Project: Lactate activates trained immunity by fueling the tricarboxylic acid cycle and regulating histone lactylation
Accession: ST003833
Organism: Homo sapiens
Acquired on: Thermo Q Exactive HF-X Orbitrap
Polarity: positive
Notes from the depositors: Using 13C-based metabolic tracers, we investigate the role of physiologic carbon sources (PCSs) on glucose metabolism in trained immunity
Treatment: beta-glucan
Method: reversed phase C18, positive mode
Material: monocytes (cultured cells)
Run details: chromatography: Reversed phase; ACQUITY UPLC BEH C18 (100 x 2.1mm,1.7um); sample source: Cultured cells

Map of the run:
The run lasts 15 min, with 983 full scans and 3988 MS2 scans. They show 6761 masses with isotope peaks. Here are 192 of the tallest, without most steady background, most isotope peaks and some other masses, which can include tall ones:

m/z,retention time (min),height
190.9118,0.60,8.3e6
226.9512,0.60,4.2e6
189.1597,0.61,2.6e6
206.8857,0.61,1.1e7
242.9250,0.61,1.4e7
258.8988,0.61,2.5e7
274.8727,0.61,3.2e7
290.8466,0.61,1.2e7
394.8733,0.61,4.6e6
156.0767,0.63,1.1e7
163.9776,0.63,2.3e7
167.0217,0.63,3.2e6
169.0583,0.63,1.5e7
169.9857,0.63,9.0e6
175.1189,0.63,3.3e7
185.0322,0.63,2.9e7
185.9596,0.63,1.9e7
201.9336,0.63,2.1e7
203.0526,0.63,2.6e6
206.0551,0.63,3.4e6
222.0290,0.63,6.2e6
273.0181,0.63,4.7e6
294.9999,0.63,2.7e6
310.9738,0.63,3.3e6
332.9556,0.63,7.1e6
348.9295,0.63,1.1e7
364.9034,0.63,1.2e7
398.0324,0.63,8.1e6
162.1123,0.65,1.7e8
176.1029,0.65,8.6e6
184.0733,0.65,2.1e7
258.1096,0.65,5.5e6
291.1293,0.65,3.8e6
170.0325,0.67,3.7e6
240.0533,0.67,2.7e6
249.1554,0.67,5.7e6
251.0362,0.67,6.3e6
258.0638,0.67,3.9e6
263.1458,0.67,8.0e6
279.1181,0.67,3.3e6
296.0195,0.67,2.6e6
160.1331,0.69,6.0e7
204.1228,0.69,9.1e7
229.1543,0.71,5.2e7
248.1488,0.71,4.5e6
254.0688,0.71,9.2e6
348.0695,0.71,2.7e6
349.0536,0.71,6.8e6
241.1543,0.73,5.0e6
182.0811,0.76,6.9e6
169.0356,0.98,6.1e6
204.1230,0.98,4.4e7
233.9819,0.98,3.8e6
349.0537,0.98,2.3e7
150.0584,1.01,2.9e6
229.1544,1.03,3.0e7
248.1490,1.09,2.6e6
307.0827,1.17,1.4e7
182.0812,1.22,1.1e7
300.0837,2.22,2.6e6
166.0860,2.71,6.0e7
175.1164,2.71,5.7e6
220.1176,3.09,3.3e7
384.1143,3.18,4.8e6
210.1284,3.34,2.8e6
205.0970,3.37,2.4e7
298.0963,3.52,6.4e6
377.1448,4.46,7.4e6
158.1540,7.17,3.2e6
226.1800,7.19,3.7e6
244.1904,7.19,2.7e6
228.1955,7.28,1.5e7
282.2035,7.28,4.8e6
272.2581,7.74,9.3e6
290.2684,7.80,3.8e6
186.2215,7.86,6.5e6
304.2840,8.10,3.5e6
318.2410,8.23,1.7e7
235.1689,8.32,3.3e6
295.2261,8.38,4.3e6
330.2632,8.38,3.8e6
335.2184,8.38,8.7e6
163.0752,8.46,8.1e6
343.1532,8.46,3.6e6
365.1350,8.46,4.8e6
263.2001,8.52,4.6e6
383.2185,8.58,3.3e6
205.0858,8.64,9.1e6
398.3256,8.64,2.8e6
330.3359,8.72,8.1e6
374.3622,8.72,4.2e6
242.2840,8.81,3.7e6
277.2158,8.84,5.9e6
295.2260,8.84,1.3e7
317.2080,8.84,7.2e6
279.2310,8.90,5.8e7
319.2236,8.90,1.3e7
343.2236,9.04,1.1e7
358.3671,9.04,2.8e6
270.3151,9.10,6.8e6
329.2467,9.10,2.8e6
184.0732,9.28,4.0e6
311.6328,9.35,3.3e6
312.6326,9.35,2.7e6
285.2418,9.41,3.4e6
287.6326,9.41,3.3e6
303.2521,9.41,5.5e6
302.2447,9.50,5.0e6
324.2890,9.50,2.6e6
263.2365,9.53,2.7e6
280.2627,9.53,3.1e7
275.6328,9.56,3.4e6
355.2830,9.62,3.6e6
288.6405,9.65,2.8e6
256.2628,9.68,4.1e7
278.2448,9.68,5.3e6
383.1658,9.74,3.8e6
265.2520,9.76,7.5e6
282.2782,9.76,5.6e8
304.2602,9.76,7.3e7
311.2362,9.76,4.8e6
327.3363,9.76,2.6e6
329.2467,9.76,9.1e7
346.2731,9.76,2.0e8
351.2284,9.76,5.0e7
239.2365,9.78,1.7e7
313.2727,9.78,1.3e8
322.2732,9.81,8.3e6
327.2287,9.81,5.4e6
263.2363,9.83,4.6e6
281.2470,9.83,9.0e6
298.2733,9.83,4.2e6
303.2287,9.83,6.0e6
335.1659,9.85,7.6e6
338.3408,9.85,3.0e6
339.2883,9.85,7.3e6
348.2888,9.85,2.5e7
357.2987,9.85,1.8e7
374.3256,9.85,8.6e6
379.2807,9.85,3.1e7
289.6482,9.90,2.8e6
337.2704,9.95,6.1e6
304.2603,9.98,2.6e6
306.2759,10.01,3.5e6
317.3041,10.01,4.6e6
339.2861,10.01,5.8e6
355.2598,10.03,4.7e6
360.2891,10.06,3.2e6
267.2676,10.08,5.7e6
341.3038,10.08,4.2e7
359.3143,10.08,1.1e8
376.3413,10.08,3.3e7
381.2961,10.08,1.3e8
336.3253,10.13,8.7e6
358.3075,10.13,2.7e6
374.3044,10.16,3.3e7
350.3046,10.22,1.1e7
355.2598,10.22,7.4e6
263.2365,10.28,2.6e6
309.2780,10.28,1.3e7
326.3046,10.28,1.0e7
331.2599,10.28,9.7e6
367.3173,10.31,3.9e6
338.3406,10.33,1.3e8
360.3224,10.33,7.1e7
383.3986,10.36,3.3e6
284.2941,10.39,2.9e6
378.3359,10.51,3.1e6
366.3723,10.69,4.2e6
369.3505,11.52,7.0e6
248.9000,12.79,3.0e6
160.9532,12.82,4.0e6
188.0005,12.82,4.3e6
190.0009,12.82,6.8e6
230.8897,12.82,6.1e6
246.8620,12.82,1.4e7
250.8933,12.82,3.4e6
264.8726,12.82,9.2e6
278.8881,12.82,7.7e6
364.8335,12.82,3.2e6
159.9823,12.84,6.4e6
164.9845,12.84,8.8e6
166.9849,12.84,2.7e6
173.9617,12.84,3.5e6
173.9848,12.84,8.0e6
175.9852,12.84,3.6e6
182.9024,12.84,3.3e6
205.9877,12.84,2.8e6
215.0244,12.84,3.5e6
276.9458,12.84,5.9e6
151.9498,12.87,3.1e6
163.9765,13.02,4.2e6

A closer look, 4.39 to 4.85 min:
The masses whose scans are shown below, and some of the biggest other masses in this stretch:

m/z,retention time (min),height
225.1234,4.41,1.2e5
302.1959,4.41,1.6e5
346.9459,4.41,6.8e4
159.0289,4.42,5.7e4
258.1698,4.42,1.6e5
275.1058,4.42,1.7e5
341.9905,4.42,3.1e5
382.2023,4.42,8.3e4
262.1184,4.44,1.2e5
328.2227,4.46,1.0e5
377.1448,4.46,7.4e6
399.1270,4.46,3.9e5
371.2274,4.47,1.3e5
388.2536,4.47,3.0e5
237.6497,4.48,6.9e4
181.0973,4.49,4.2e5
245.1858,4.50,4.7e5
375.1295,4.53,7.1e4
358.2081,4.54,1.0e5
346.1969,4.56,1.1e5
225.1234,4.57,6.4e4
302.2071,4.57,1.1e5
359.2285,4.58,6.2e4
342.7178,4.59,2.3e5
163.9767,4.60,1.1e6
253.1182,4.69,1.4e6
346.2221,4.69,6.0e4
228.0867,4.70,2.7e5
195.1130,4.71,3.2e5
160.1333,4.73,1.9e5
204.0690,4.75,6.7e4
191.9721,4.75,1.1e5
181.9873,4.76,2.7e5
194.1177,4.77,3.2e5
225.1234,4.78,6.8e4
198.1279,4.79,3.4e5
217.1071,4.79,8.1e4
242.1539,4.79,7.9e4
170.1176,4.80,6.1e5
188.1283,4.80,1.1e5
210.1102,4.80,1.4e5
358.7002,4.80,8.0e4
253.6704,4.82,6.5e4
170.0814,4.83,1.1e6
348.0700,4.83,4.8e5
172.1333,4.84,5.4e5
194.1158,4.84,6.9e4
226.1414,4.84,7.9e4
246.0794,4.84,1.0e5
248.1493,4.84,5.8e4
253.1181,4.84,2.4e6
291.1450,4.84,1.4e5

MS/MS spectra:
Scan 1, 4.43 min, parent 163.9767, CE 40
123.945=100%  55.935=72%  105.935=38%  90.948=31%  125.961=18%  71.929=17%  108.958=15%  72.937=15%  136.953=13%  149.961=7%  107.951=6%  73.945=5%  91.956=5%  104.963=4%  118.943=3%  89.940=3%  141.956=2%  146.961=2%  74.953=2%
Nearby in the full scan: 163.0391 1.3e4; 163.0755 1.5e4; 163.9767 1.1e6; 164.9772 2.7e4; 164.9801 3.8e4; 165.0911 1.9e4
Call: Likely inorganic or metal-containing ion.

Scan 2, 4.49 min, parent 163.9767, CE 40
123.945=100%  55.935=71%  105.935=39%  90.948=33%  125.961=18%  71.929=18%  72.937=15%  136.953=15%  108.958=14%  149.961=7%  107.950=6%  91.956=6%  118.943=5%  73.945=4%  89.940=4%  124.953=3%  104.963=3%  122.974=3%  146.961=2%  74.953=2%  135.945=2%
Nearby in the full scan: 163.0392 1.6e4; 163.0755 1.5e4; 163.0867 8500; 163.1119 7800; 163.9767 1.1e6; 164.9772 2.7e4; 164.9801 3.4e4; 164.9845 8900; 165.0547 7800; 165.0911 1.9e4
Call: Likely inorganic or metal-containing ion.

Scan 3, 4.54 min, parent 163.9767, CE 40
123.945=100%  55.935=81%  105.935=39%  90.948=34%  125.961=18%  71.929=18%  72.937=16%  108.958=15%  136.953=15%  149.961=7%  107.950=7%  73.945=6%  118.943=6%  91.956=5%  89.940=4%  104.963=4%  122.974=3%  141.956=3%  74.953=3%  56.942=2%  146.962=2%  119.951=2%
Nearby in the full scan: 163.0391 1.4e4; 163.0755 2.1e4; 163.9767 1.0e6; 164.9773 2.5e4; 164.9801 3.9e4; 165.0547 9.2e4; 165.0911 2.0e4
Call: Likely inorganic or metal-containing ion.

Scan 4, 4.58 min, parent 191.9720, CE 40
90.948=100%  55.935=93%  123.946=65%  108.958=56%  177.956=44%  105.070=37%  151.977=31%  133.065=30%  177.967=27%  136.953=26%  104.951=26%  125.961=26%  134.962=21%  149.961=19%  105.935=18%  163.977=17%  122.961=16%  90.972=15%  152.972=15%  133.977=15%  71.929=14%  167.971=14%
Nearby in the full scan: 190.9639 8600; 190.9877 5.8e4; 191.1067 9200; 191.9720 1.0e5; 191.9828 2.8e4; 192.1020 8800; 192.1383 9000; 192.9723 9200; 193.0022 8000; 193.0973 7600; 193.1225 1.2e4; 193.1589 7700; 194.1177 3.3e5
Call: Likely inorganic or metal-containing ion.

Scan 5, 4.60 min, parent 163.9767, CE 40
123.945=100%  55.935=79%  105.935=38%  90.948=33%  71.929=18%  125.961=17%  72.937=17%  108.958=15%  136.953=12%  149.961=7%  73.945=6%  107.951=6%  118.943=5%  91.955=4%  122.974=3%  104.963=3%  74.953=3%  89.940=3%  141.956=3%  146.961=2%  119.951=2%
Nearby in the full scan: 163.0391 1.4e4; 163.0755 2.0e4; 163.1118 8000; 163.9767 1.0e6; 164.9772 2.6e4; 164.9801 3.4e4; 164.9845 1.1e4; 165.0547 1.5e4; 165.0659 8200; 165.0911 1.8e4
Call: Likely inorganic or metal-containing ion.

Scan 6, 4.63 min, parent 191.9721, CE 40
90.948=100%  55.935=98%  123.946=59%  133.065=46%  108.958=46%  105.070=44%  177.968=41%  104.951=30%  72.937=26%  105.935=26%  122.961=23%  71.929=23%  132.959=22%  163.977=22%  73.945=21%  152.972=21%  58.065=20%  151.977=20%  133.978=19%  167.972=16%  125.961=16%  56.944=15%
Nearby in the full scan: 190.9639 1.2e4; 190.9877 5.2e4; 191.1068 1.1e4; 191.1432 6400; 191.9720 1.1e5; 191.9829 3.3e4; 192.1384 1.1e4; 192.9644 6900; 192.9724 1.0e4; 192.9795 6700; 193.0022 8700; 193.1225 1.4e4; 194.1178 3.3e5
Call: Likely inorganic or metal-containing ion.

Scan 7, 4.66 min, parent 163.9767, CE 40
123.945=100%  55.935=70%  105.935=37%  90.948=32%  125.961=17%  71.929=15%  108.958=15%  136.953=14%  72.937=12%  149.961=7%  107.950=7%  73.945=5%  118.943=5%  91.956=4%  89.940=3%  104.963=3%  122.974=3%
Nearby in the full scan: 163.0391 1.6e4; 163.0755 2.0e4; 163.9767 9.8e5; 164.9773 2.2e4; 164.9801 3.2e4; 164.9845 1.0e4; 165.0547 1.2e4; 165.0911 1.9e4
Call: Likely inorganic or metal-containing ion.

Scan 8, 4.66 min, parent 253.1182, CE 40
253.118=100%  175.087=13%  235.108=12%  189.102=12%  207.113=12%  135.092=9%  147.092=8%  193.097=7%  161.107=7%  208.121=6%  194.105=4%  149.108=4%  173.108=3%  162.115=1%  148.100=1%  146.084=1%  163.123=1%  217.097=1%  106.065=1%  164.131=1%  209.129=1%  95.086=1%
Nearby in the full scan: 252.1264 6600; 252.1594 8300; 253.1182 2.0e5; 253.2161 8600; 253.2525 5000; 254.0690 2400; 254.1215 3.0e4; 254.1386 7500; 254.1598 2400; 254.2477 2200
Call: Tentatively 3-ethyl-2,5-pyrazinedipropanoic acid, CCc1nc(CCC(=O)O)cnc1CCC(=O)O (C12H16N2O4, [M+H]+).
Ranked candidates for C12H16N2O4 [M+H]+: 3-ethyl-2,5-pyrazinedipropanoic acid, CCc1nc(CCC(=O)O)cnc1CCC(=O)O 0.56; Cc1nc(CCC(=O)O)c(C)nc1CCC(=O)O 0.11; other 0.33
Assigned peaks: 95.086: C7H11+; 106.065: C7H8N+; 135.092: C8H11N2+; 147.092: C9H11N2+; 149.108: C9H13N2+; 161.107: C10H13N2+ (loss of C2H4O4); 163.123: C10H15N2+ (loss of C2H2O4); 173.108: C11H13N2+ (loss of CH4O4); 175.087: C10H11N2O+ (loss of C2H6O3); 189.102: C11H13N2O+ (loss of CH2O2 + H2O); 193.097: C10H13N2O2+ (loss of C2H4O2); 194.105: C10H14N2O2+•; 207.113: C11H15N2O2+ (loss of CH2O2); 208.121: C11H16N2O2+•; 209.129: C11H17N2O2+ (loss of CO2); 217.097: C12H13N2O2+ (loss of 2 H2O); 235.108: C12H15N2O3+ (loss of H2O); 253.118: C12H17N2O4+ (precursor)

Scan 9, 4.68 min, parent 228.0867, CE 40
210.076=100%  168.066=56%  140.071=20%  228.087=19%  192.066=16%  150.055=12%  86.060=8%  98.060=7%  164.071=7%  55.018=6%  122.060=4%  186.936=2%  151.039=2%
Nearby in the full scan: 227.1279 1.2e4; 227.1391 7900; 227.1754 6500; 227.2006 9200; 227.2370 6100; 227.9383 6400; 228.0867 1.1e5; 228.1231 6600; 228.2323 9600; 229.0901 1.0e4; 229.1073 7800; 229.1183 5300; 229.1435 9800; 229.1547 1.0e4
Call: Likely formula C10H13NO5 ([M+H]+, ion C10H14NO5+).
Assigned peaks: 55.018: C3H3O+; 86.060: C4H8NO+; 98.060: C5H8NO+; 140.071: C7H10NO2+ (loss of C3H4O3); 150.055: C8H8NO2+ (loss of C2H6O3); 164.071: C9H10NO2+ (loss of CH2O2 + H2O); 168.066: C8H10NO3+ (loss of C2H4O2); 192.066: C10H10NO3+ (loss of 2 H2O); 210.076: C10H12NO4+ (loss of H2O); 228.087: C10H14NO5+ (precursor)

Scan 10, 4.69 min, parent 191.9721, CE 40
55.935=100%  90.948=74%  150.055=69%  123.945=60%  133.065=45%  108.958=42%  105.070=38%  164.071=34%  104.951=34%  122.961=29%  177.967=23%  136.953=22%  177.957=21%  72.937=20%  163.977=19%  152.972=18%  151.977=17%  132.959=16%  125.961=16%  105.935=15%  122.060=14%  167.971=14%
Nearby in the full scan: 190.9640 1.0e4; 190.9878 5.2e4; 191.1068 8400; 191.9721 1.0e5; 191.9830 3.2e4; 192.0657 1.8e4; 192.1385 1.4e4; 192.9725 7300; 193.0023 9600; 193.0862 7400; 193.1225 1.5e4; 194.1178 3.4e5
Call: Likely inorganic or metal-containing ion.

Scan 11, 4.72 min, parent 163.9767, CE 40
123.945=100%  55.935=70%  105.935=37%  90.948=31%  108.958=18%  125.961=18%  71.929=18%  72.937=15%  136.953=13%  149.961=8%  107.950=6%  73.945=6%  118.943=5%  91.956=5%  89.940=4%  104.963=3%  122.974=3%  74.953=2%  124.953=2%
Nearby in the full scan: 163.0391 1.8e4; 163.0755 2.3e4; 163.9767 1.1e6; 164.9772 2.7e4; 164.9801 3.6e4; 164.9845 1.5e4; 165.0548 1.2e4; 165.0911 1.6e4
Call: Likely inorganic or metal-containing ion.

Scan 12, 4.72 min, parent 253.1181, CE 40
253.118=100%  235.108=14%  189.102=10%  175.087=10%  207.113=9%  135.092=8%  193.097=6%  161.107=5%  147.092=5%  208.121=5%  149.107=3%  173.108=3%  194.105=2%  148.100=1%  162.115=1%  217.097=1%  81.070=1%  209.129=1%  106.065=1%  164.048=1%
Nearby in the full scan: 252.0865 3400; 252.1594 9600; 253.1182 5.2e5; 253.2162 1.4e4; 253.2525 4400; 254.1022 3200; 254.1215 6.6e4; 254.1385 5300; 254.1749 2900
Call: Tentatively 3-ethyl-2,5-pyrazinedipropanoic acid, CCc1nc(CCC(=O)O)cnc1CCC(=O)O (C12H16N2O4, [M+H]+).
Ranked candidates for C12H16N2O4 [M+H]+: 3-ethyl-2,5-pyrazinedipropanoic acid, CCc1nc(CCC(=O)O)cnc1CCC(=O)O 0.55; Cc1nc(CCC(=O)O)c(C)nc1CCC(=O)O 0.11; other 0.34
Assigned peaks: 81.070: C6H9+; 106.065: C7H8N+; 135.092: C8H11N2+; 147.092: C9H11N2+; 149.107: C9H13N2+; 161.107: C10H13N2+ (loss of C2H4O4); 173.108: C11H13N2+ (loss of CH4O4); 175.087: C10H11N2O+ (loss of C2H6O3); 189.102: C11H13N2O+ (loss of CH2O2 + H2O); 193.097: C10H13N2O2+ (loss of C2H4O2); 194.105: C10H14N2O2+•; 207.113: C11H15N2O2+ (loss of CH2O2); 208.121: C11H16N2O2+•; 209.129: C11H17N2O2+ (loss of CO2); 217.097: C12H13N2O2+ (loss of 2 H2O); 235.108: C12H15N2O3+ (loss of H2O); 253.118: C12H17N2O4+ (precursor)

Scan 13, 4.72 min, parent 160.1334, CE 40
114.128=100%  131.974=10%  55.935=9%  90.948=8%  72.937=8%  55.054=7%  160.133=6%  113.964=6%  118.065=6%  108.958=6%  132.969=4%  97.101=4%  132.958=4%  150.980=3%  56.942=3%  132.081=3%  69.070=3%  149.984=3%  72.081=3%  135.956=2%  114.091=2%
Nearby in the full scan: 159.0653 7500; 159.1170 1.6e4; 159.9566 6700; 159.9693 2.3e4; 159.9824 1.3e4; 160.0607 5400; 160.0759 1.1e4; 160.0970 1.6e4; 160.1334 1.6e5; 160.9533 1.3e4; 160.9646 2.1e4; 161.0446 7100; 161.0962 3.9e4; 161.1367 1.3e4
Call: The ion is C8H18NO2+. Class: Carboxylic acids and derivatives.
Assigned peaks: 55.054: C4H7+; 97.101: C7H13+ (loss of CH5NO2); 114.128: C7H16N+ (loss of CH2O2); 160.133: C8H18NO2+ (precursor)

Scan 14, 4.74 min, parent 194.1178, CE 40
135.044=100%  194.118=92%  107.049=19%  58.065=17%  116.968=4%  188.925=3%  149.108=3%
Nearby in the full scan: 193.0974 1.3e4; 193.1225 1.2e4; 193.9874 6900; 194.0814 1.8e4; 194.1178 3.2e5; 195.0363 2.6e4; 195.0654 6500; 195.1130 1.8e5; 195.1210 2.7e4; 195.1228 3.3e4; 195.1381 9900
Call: Tentatively (4-carboxyphenyl)methyl-trimethylazanium, C[N+](C)(C)Cc1ccc(C(=O)O)cc1 (C11H16NO2, [M]+).
Ranked candidates for C11H16NO2 [M]+: (4-carboxyphenyl)methyl-trimethylazanium, C[N+](C)(C)Cc1ccc(C(=O)O)cc1 0.57; (3-carboxyphenyl)methyl-trimethylazanium, C[N+](C)(C)Cc1cccc(C(=O)O)c1 0.06; other 0.37
Assigned peaks: 58.065: C3H8N+; 107.049: C7H7O+ (loss of C4H9NO); 135.044: C8H7O2+ (loss of C3H9N); 194.118: C11H16NO2+ (precursor)

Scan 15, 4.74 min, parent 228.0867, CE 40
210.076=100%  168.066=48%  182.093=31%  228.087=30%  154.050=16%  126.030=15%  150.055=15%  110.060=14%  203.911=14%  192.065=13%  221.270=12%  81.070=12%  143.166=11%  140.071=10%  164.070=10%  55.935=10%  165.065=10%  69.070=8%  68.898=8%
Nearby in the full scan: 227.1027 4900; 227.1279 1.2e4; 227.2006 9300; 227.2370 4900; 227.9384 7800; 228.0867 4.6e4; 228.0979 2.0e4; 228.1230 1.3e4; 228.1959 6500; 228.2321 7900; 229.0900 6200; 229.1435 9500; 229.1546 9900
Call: Best ion formula, uncertain: C10H14NO5+. The spectrum may be mixed.
Assigned peaks: 69.070: C5H9+; 81.070: C6H9+; 110.060: C6H8NO+; 140.071: C7H10NO2+ (loss of C3H4O3); 150.055: C8H8NO2+ (loss of C2H6O3); 154.050: C7H8NO3+ (loss of C3H6O2); 164.070: C9H10NO2+ (loss of CH2O2 + H2O); 168.066: C8H10NO3+ (loss of C2H4O2); 192.065: C10H10NO3+ (loss of 2 H2O); 210.076: C10H12NO4+ (loss of H2O); 228.087: C10H14NO5+ (precursor)

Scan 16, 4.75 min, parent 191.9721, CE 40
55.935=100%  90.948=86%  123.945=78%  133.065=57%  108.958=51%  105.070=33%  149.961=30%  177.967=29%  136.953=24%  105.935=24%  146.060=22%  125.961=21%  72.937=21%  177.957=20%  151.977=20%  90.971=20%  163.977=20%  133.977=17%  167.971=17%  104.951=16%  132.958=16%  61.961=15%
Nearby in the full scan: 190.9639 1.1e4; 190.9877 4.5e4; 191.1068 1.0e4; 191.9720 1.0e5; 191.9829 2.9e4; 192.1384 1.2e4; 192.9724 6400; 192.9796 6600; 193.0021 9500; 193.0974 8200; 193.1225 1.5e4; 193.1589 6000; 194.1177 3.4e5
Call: Likely inorganic or metal-containing ion.

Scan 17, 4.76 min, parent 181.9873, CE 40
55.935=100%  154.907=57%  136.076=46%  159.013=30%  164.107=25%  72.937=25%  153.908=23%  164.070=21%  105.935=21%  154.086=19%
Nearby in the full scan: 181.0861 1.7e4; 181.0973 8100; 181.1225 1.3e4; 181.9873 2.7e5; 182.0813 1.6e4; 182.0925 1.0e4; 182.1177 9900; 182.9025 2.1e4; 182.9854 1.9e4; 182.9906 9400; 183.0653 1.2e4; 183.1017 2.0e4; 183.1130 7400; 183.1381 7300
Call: Likely inorganic or metal-containing ion.

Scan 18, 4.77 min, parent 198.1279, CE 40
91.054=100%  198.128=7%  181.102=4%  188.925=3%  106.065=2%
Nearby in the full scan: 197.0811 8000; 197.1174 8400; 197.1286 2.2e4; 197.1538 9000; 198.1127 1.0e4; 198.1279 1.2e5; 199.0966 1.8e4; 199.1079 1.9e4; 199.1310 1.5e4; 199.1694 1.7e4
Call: The ion is C14H16N+. Class: Benzene and substituted derivatives.
Assigned peaks: 91.054: C7H7+; 181.102: C14H13+ (loss of NH3); 198.128: C14H16N+ (precursor)

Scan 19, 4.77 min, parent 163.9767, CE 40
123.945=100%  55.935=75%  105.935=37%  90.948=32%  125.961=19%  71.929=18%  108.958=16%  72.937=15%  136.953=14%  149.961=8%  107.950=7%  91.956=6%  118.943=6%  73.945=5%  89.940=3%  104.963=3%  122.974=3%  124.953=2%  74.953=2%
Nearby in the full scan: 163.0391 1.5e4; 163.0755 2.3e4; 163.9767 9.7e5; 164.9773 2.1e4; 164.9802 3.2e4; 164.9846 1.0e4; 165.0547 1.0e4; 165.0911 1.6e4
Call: Likely inorganic or metal-containing ion.

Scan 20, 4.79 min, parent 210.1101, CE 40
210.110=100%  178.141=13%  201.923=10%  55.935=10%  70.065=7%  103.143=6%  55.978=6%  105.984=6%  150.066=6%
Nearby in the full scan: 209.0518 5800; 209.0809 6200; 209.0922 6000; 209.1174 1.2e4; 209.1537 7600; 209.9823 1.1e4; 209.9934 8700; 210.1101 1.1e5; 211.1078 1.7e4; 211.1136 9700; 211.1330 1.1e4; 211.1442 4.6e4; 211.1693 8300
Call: The ion is C9H17NNaO3+. This ion alone may not settle the call.

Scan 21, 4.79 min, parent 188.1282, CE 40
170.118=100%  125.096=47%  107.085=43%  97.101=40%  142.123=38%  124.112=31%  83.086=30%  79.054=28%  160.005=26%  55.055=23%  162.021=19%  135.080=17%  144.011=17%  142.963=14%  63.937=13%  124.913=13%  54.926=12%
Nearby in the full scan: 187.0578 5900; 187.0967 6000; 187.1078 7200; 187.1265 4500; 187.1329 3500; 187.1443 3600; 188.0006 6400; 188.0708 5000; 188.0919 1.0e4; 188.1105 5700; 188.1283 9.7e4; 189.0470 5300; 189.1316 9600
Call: Likely formula C9H17NO3 ([M+H]+, ion C9H18NO3+). Class: Fatty Acyls.
Ranked candidates for C9H17NO3 [M+H]+: 9-amino-9-oxononanoic acid, NC(=O)CCCCCCCC(=O)O 0.52; 8-amino-7-oxononanoic acid, CC(N)C(=O)CCCCCC(=O)O 0.07; 8-amino-2-methyl-8-oxooctanoic acid, CC(CCCCCC(N)=O)C(=O)O 0.05; other 0.36
Assigned peaks: 55.055: C4H7+; 79.054: C6H7+; 83.086: C6H11+; 97.101: C7H13+ (loss of C2H5NO3); 107.085: C8H11+; 124.112: C8H14N+ (loss of CH2O2 + H2O); 125.096: C8H13O+ (loss of CH5NO2); 135.080: C9H11O+ (loss of 2 H2O + NH3); 142.123: C8H16NO+ (loss of CH2O2); 170.118: C9H16NO2+ (loss of H2O)

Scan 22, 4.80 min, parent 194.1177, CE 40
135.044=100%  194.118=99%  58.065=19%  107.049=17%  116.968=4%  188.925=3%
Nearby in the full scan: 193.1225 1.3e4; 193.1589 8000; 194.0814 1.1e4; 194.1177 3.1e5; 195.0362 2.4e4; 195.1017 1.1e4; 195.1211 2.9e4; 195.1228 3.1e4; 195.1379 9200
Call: Tentatively (4-carboxyphenyl)methyl-trimethylazanium, C[N+](C)(C)Cc1ccc(C(=O)O)cc1 (C11H16NO2, [M]+).
Ranked candidates for C11H16NO2 [M]+: (4-carboxyphenyl)methyl-trimethylazanium, C[N+](C)(C)Cc1ccc(C(=O)O)cc1 0.57; (3-carboxyphenyl)methyl-trimethylazanium, C[N+](C)(C)Cc1cccc(C(=O)O)c1 0.06; other 0.37
Assigned peaks: 58.065: C3H8N+; 107.049: C7H7O+ (loss of C4H9NO); 135.044: C8H7O2+ (loss of C3H9N); 194.118: C11H16NO2+ (precursor)

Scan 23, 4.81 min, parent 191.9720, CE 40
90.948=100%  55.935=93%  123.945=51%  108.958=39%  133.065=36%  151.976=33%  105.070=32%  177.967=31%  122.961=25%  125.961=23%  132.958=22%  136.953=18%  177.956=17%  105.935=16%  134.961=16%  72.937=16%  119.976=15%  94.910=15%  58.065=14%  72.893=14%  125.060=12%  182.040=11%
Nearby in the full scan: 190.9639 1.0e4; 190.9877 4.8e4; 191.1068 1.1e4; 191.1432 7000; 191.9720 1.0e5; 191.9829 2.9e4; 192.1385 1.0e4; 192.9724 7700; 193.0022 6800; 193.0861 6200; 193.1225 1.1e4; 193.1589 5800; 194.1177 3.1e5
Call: Likely inorganic or metal-containing ion.

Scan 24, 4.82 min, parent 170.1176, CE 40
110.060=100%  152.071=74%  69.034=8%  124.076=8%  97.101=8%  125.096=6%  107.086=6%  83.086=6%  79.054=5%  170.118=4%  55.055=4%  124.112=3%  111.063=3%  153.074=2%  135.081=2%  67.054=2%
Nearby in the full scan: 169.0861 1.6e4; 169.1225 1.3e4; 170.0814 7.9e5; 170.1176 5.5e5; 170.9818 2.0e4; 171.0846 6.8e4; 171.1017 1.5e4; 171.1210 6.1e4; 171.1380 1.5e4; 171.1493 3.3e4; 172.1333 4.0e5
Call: Appears at about the same time as scan 21, and together they fit one molecule, C9H17NO3, as [M+H]+ there and [M+H-H2O]+ here. The ion is then C9H16NO2+.
Assigned peaks: 55.055: C4H7+; 69.034: C4H5O+; 79.054: C6H7+ (loss of C3H9NO2); 83.086: C6H11+ (loss of C3H5NO2); 97.101: C7H13+ (loss of C2H3NO2); 107.086: C8H11+ (loss of CH5NO2); 110.060: C6H8NO+ (loss of C3H8O); 124.076: C7H10NO+ (loss of C2H6O); 125.096: C8H13O+ (loss of CH3NO); 170.118: C9H16NO2+ (precursor)

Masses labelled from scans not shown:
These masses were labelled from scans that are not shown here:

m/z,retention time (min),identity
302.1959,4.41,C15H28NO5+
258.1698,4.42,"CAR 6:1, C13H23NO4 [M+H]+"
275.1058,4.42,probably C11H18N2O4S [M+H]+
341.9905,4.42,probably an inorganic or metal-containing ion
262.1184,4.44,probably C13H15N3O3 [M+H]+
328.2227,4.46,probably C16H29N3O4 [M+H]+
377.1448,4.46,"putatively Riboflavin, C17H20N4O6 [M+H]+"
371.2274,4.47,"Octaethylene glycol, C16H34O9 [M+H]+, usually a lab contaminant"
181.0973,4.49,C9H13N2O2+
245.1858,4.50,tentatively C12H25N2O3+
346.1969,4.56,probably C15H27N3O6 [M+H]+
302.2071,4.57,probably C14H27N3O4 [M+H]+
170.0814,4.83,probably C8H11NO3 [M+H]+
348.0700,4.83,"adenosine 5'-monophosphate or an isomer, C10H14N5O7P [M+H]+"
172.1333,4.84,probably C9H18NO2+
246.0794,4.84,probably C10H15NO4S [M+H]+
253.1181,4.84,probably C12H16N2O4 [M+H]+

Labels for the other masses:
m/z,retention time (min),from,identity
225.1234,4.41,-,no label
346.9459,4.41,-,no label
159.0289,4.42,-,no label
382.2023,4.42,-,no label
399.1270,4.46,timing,probably [M+Na]+ of the molecule that gives 377.1448 (putatively Riboflavin)
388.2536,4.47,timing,"probably [M+NH4]+ of the molecule that gives 371.2274 (Octaethylene glycol), usually a lab contaminant"
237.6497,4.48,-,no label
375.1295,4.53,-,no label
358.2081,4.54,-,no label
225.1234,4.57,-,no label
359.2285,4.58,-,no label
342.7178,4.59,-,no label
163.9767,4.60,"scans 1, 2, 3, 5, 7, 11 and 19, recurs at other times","probably an inorganic or metal-containing ion (perhaps background, or a peak's tail)"
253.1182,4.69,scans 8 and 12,"tentatively 3-ethyl-2,5-pyrazinedipropanoic acid, C12H16N2O4 [M+H]+"
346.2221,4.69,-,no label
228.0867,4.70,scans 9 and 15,probably C10H13NO5 [M+H]+
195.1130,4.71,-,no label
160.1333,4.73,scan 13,C8H18NO2+
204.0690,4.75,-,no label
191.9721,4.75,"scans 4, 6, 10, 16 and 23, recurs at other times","probably an inorganic or metal-containing ion (perhaps background, or a peak's tail)"
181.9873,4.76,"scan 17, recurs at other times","probably an inorganic or metal-containing ion (perhaps background, or a peak's tail)"
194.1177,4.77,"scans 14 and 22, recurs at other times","tentatively (4-carboxyphenyl)methyl-trimethylazanium, C11H16NO2 [M]+, usually a lab contaminant (perhaps background, or a peak's tail)"
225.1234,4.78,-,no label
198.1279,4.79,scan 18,C14H16N+
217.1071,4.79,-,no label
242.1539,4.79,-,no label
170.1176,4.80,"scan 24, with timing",probably [M+H-H2O]+ of the molecule that gives 188.1283 (C9H17NO3)
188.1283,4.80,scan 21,probably C9H17NO3 [M+H]+
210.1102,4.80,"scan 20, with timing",probably [M+Na]+ of the molecule that gives 188.1283 (C9H17NO3)
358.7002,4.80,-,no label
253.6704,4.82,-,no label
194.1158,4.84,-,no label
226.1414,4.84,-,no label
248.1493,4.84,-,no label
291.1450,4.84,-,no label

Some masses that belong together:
- At 4.46 min, 2 masses probably come from one molecule, putatively Riboflavin (C17H20N4O6): 377.1448 [M+H]+ and 399.1270 [M+Na]+.
- At 4.47 min, 2 masses probably come from one molecule, Octaethylene glycol (C16H34O9), usually a lab contaminant: 371.2274 [M+H]+ and 388.2536 [M+NH4]+.
- At 4.80 min, 3 masses probably come from one molecule, C9H17NO3: 188.1283 [M+H]+, 210.1102 [M+Na]+ and 170.1176 [M+H-H2O]+.